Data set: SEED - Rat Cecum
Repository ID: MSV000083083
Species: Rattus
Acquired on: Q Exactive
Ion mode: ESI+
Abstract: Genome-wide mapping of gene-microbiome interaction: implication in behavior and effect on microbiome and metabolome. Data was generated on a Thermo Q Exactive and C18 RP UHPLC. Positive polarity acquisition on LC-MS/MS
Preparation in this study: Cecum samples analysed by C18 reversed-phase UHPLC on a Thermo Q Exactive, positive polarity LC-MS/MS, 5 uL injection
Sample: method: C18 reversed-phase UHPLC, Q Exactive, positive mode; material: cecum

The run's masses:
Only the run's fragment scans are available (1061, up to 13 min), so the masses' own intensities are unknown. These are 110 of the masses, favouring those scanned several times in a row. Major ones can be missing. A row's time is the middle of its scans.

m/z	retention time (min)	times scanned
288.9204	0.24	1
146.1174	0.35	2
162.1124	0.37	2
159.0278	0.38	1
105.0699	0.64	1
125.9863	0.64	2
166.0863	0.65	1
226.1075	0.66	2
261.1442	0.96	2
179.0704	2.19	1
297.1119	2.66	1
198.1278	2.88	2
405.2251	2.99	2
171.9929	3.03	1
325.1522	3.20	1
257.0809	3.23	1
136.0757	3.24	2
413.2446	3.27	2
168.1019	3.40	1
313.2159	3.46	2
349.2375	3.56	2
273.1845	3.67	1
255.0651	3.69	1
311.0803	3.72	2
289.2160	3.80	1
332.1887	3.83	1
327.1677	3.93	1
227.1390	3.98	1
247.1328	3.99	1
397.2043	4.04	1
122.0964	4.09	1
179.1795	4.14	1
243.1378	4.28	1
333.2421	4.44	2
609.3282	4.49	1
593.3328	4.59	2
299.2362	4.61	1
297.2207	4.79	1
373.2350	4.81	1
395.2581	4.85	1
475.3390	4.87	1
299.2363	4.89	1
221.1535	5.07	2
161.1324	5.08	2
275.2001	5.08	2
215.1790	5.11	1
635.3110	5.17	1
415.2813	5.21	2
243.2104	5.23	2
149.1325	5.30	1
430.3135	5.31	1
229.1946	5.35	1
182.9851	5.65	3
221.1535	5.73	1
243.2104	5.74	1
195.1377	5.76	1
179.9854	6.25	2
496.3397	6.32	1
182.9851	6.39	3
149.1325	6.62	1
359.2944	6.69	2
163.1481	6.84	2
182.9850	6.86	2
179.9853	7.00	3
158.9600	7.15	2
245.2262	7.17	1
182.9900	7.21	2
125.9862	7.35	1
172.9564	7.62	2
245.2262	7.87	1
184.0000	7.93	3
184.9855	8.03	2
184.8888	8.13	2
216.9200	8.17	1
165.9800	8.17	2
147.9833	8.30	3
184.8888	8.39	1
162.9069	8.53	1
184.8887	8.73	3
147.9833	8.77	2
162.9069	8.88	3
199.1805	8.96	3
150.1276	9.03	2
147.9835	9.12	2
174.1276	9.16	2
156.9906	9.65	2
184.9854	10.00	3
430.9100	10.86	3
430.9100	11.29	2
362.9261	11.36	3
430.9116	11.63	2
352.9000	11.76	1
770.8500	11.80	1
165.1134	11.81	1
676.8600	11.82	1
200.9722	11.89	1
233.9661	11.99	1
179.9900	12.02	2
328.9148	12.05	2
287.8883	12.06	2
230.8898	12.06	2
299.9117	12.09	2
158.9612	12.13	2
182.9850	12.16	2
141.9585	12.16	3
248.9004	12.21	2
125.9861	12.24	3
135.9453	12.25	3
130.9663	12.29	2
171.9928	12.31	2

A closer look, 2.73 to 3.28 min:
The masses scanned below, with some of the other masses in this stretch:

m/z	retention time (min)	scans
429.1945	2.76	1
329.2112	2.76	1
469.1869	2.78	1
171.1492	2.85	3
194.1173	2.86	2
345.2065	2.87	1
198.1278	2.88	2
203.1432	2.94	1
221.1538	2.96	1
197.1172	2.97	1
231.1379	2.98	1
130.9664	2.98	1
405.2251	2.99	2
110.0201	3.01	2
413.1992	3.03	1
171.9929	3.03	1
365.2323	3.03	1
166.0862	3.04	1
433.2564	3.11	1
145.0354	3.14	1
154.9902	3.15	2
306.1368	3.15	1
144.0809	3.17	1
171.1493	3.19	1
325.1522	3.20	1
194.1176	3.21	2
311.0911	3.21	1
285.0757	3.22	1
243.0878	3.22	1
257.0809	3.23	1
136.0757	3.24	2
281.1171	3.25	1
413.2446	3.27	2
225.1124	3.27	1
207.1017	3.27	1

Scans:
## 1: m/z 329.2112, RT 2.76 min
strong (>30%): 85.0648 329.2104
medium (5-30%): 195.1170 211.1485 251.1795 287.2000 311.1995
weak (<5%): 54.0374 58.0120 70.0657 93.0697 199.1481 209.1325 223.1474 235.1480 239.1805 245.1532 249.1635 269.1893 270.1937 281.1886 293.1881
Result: Composition C21H29O3+; not identified further.
Fragment ions:
  85.0648 = C5H9O+
  93.0697 = C7H9+
  195.1170 = C15H15+
  199.1481 = C15H19+
  209.1325 = C16H17+
  211.1485 = C16H19+
  223.1474 = C17H19+
  235.1480 = C18H19+
  245.1532 = C16H21O2+ (C5H8O lost)
  249.1635 = C19H21+
  251.1795 = C19H23+ (C2H6O3 lost)
  269.1893 = C19H25O+ (C2H4O2 lost)
  287.2000 = C19H27O2+ (C2H2O lost)
  311.1995 = C21H27O2+ (H2O lost)
  329.2104 = C21H29O3+ (precursor)

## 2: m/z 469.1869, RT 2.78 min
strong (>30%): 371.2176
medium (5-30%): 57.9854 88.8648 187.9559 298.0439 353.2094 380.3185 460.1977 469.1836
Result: Ion formula probably C21H34NaO8S+.

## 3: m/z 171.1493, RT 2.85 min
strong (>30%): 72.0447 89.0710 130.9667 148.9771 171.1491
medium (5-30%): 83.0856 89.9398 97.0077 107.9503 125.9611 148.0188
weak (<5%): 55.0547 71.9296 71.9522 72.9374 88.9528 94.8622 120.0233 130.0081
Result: Ion formula probably C9H19N2O+. Much of the strong signal is not assigned to this ion.

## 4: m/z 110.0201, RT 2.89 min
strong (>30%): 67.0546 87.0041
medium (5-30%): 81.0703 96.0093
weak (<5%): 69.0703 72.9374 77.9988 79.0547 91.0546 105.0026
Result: Reads as inorganic or metal-containing ion. This scan alone may not settle the call.

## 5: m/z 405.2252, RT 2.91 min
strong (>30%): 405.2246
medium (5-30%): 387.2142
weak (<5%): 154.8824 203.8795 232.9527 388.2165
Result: Ion C21H34NaO6+, likely [M+Na]+ of C21H34O6; structure open. This scan alone may not settle the call.
Fragment ions:
  387.2142 = C21H32NaO5+ (H2O lost)
  405.2246 = C21H34NaO6+ (precursor)
Structure candidates for C21H34O6 [M+Na]+, most likely first:
  0.14 Sarcostin, CC(O)C1(O)CCC2(O)C3(O)CC=C4CC(O)CCC4(C)C3CC(O)C12C
  0.03 CC(O)C1(O)CCC2(O)C3CC=C4CC(O)CCC4(C)C3C(O)C2(O)C1C
  0.83 something else

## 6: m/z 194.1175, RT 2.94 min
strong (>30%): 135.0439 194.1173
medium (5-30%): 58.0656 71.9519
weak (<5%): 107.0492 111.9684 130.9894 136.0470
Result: [M]+ of C11H16NO2; best candidate, uncertain: (4-carboxyphenyl)methyl-trimethylazanium, C[N+](C)(C)Cc1ccc(C(=O)O)cc1.
Fragment ions:
  58.0656 = C3H8N+
  107.0492 = C7H7O+ (C4H9NO lost)
  135.0439 = C8H7O2+ (C3H9N lost)
  194.1173 = C11H16NO2+ (precursor)
Structure candidates for C11H16NO2 [M]+, most likely first:
  0.57 (4-carboxyphenyl)methyl-trimethylazanium, C[N+](C)(C)Cc1ccc(C(=O)O)cc1
  0.06 (3-carboxyphenyl)methyl-trimethylazanium, C[N+](C)(C)Cc1cccc(C(=O)O)c1
  0.37 something else

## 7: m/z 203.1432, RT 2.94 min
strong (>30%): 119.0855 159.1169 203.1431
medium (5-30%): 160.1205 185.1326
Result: Composition C14H19O+; not identified further. Possibly formed in the source.
Fragment ions:
  119.0855 = C9H11+ (C5H8O lost)
  159.1169 = C12H15+ (C2H4O lost)
  185.1326 = C14H17+ (H2O lost)
  203.1431 = C14H19O+ (precursor)

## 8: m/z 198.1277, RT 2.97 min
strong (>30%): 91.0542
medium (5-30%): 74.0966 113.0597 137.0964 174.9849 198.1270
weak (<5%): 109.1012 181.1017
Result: Composition C14H16N+; not identified further. Likely class: Benzene and substituted derivatives.
Fragment ions:
  91.0542 = C7H7+
  181.1017 = C14H13+ (NH3 lost)
  198.1270 = C14H16N+ (precursor)

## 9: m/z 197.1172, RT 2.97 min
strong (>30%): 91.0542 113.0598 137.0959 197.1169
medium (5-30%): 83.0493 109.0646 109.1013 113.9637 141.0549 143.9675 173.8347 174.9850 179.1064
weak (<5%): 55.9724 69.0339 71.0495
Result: Composition C11H17O3+; not identified further.
Fragment ions:
  69.0339 = C4H5O+
  71.0495 = C4H7O+
  83.0493 = C5H7O+
  91.0542 = C7H7+
  109.0646 = C7H9O+ (C4H8O2 lost)
  109.1013 = C8H13+ (C3H4O3 lost)
  113.0598 = C6H9O2+ (C5H8O lost)
  137.0959 = C9H13O+ (C2H4O2 lost)
  141.0549 = C7H9O3+ (C4H8 lost)
  179.1064 = C11H15O2+ (H2O lost)
  197.1169 = C11H17O3+ (precursor)

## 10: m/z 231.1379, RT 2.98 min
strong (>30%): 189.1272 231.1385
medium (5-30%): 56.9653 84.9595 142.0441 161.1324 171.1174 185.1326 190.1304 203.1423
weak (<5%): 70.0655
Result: Composition C15H19O2+; not identified further.
Fragment ions:
  161.1324 = C12H17+ (C3H2O2 lost)
  171.1174 = C13H15+ (C2H4O2 lost)
  185.1326 = C14H17+ (CH2O2 lost)
  189.1272 = C13H17O+ (C2H2O lost)
  203.1423 = C14H19O+ (CO lost)
  231.1385 = C15H19O2+ (precursor)

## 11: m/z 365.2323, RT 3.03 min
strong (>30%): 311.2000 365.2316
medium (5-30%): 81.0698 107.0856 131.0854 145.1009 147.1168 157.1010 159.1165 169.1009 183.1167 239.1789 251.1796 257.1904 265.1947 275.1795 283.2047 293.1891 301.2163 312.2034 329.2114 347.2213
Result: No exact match. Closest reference: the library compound, CC(CCC(=O)O)C1CCC2C3C(=O)C(O)C4CC(O)CCC4(C)C3CCC12C ([M+H]+ 407.2792), shifted by -42.0470 (-C3H6). Ion C21H33O5+, neutral C21H32O5. The scaffold is a hypothesis.
Fragment ions:
  81.0698 = C6H9+
  107.0856 = C8H11+
  131.0854 = C10H11+
  145.1009 = C11H13+
  147.1168 = C11H15+
  157.1010 = C12H13+
  159.1165 = C12H15+
  169.1009 = C13H13+
  183.1167 = C14H15+
  239.1789 = C18H23+
  251.1796 = C19H23+
  265.1947 = C20H25+
  275.1795 = C21H23+
  293.1891 = C21H25O+
  301.2163 = C20H29O2+ (CH2O2 + H2O lost)
  311.2000 = C21H27O2+ (3 H2O lost)
  329.2114 = C21H29O3+ (2 H2O lost)
  347.2213 = C21H31O4+ (H2O lost)
  365.2316 = C21H33O5+ (precursor)

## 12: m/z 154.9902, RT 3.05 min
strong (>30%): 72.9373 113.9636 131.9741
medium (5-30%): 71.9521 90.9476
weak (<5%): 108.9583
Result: Reads as inorganic or metal-containing ion.

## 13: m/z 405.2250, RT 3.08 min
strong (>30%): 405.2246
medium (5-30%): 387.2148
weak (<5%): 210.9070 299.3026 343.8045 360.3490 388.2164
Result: Composition C21H34NaO6+; not identified further.
Fragment ions:
  387.2148 = C21H32NaO5+ (H2O lost)
  405.2246 = C21H34NaO6+ (precursor)
Structure candidates for C21H34O6 [M+Na]+, most likely first:
  0.16 Bicycloalternarene B, CC(=CCCC(C)(O)C1CC2=C(CCC(O)C2=O)O1)CCC(O)C(C)(C)O
  0.08 Bicycloalternarene A, CC(C)=CCCC(C)(O)C(O)CCC(C)(O)C1CC2=C(CCC(O)C2=O)O1
  0.05 Stemphyloxin I, CCC(CO)C1C(C)(O)C(=O)C2CC(C)(O)CC(C)C2C1(C)C(=O)C=CO
  0.71 something else

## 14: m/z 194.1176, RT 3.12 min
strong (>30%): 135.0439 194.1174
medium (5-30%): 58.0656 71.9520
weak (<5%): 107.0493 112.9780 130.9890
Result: [M]+ of C11H16NO2; best candidate, uncertain: (4-carboxyphenyl)methyl-trimethylazanium, C[N+](C)(C)Cc1ccc(C(=O)O)cc1.
Fragment ions:
  58.0656 = C3H8N+
  135.0439 = C8H7O2+ (C3H9N lost)
  194.1174 = C11H16NO2+ (precursor)
Structure candidates for C11H16NO2 [M]+, most likely first:
  0.57 (4-carboxyphenyl)methyl-trimethylazanium, C[N+](C)(C)Cc1ccc(C(=O)O)cc1
  0.06 (3-carboxyphenyl)methyl-trimethylazanium, C[N+](C)(C)Cc1cccc(C(=O)O)c1
  0.37 something else

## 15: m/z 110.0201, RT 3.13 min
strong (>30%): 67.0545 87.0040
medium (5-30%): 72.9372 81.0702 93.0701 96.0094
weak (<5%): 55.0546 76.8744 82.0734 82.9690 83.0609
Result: Reads as inorganic or metal-containing ion. This scan alone may not settle the call.

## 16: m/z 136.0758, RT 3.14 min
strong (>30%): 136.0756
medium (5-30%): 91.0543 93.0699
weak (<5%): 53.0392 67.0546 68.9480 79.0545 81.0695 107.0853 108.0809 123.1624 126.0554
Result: Composition C8H10NO+; not identified further.
Fragment ions:
  53.0392 = C4H5+ (C4H5NO lost)
  67.0546 = C5H7+ (C3H3NO lost)
  79.0545 = C6H7+ (C2H3NO lost)
  81.0695 = C6H9+ (C2HNO lost)
  91.0543 = C7H7+ (CH3NO lost)
  93.0699 = C7H9+ (HNCO lost)
  108.0809 = C7H10N+ (CO lost)
  136.0756 = C8H10NO+ (precursor)

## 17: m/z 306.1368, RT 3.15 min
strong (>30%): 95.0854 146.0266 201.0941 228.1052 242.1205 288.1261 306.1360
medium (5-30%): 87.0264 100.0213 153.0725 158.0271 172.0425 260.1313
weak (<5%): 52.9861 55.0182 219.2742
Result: Ion C13H24NO5S+, likely [M+H]+ of C13H23NO5S; structure open.
Fragment ions:
  55.0182 = C3H3O+
  87.0264 = C4H7S+
  95.0854 = C7H11+
  100.0213 = C4H6NS+
  146.0266 = C5H8NO2S+
  153.0725 = C9H13S+
  158.0271 = C6H8NO2S+
  172.0425 = C7H10NO2S+
  201.0941 = C10H17O2S+
  228.1052 = C11H18NO2S+ (C2H6O3 lost)
  242.1205 = C12H20NO2S+ (CH2O2 + H2O lost)
  260.1313 = C12H22NO3S+ (CH2O2 lost)
  288.1261 = C13H22NO4S+ (H2O lost)
  306.1360 = C13H24NO5S+ (precursor)

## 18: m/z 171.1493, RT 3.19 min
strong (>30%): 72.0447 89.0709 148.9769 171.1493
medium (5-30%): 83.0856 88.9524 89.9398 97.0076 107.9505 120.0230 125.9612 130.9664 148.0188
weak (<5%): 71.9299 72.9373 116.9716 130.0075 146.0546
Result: Ion formula probably C9H19N2O+. Much of the strong signal is not assigned to this ion.

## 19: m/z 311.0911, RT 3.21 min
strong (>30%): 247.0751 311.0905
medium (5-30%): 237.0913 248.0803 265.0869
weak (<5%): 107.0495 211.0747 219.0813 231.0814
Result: Ion C18H15O5+, likely [M+H]+ of C18H14O5; structure open.
Fragment ions:
  107.0495 = C7H7O+
  219.0813 = C16H11O+ (C2H4O4 lost)
  237.0913 = C16H13O2+ (C2H2O3 lost)
  247.0751 = C17H11O2+ (CH2O2 + H2O lost)
  265.0869 = C17H13O3+ (CH2O2 lost)
  311.0905 = C18H15O5+ (precursor)

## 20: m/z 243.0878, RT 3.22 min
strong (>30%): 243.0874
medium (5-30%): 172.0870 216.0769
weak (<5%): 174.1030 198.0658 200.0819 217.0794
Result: Best structure, with high confidence: lumichrome, Cc1cc2nc3[nH]c(=O)[nH]c(=O)c3nc2cc1C (C12H10N4O2, [M+H]+).
Fragment ions:
  172.0870 = C10H10N3+ (C2HNO2 lost)
  198.0658 = C11H8N3O+ (CH3NO lost)
  200.0819 = C11H10N3O+ (HNCO lost)
  216.0769 = C11H10N3O2+ (HCN lost)
  243.0874 = C12H11N4O2+ (precursor)
Structure candidates for C12H10N4O2 [M+H]+, most likely first:
  0.95 lumichrome, Cc1cc2nc3[nH]c(=O)[nH]c(=O)c3nc2cc1C
  0.05 something else

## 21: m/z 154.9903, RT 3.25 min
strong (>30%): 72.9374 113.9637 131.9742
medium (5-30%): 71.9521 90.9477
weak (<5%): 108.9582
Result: Reads as inorganic or metal-containing ion.

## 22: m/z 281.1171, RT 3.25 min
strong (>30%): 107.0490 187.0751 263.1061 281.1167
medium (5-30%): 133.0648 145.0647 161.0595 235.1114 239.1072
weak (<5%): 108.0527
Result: Composition C18H17O3+; not identified further.
Fragment ions:
  107.0490 = C7H7O+
  133.0648 = C9H9O+
  145.0647 = C10H9O+
  161.0595 = C10H9O2+
  187.0751 = C12H11O2+ (C6H6O lost)
  235.1114 = C17H15O+ (CH2O2 lost)
  239.1072 = C16H15O2+ (C2H2O lost)
  263.1061 = C18H15O2+ (H2O lost)
  281.1167 = C18H17O3+ (precursor)

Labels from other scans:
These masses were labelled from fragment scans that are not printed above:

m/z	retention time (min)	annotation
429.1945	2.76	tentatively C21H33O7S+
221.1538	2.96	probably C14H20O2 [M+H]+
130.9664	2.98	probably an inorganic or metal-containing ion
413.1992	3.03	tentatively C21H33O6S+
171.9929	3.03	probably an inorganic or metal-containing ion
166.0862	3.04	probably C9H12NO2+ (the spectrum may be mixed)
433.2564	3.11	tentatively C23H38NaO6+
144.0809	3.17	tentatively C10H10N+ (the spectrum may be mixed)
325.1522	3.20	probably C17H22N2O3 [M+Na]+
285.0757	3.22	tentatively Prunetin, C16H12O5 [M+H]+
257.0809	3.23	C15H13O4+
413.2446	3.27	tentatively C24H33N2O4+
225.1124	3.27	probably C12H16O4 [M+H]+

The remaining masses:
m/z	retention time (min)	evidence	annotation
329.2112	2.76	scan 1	C21H29O3+
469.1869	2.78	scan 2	tentatively C21H34NaO8S+
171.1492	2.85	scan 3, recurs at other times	tentatively C9H19N2O+ (the spectrum may be mixed) (perhaps background, or a peak's tail)
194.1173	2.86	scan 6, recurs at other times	tentatively (4-carboxyphenyl)methyl-trimethylazanium, C11H16NO2 [M]+, usually a lab contaminant (perhaps background, or a peak's tail)
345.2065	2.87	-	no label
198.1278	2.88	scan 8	C14H16N+
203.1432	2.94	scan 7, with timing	probably [M+H-H2O]+ of the molecule that gives 221.1538 (C14H20O2)
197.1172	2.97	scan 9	C11H17O3+
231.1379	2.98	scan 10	C15H19O2+
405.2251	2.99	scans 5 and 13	probably C21H34O6 [M+Na]+
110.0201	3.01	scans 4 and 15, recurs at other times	probably an inorganic or metal-containing ion (perhaps background, or a peak's tail)
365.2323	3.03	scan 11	probably C21H32O5 [M+H]+
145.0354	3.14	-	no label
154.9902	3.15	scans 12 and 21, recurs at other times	probably an inorganic or metal-containing ion (perhaps background, or a peak's tail)
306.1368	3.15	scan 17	probably C13H23NO5S [M+H]+
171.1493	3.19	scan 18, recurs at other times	tentatively C9H19N2O+ (the spectrum may be mixed) (perhaps background, or a peak's tail)
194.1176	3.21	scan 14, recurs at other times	tentatively (4-carboxyphenyl)methyl-trimethylazanium, C11H16NO2 [M]+, usually a lab contaminant (perhaps background, or a peak's tail)
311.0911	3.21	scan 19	probably C18H14O5 [M+H]+
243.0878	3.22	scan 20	lumichrome, C12H10N4O2 [M+H]+
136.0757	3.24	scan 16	C8H10NO+
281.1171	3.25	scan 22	C18H17O3+
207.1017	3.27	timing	probably [M+H-H2O]+ of the molecule that gives 225.1124 (C12H16O4)

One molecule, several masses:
- At 2.96 min, 2 masses probably come from one molecule, C14H20O2: 221.1538 [M+H]+ and 203.1432 [M+H-H2O]+.
- At 3.27 min, 2 masses probably come from one molecule, C12H16O4: 225.1124 [M+H]+ and 207.1017 [M+H-H2O]+.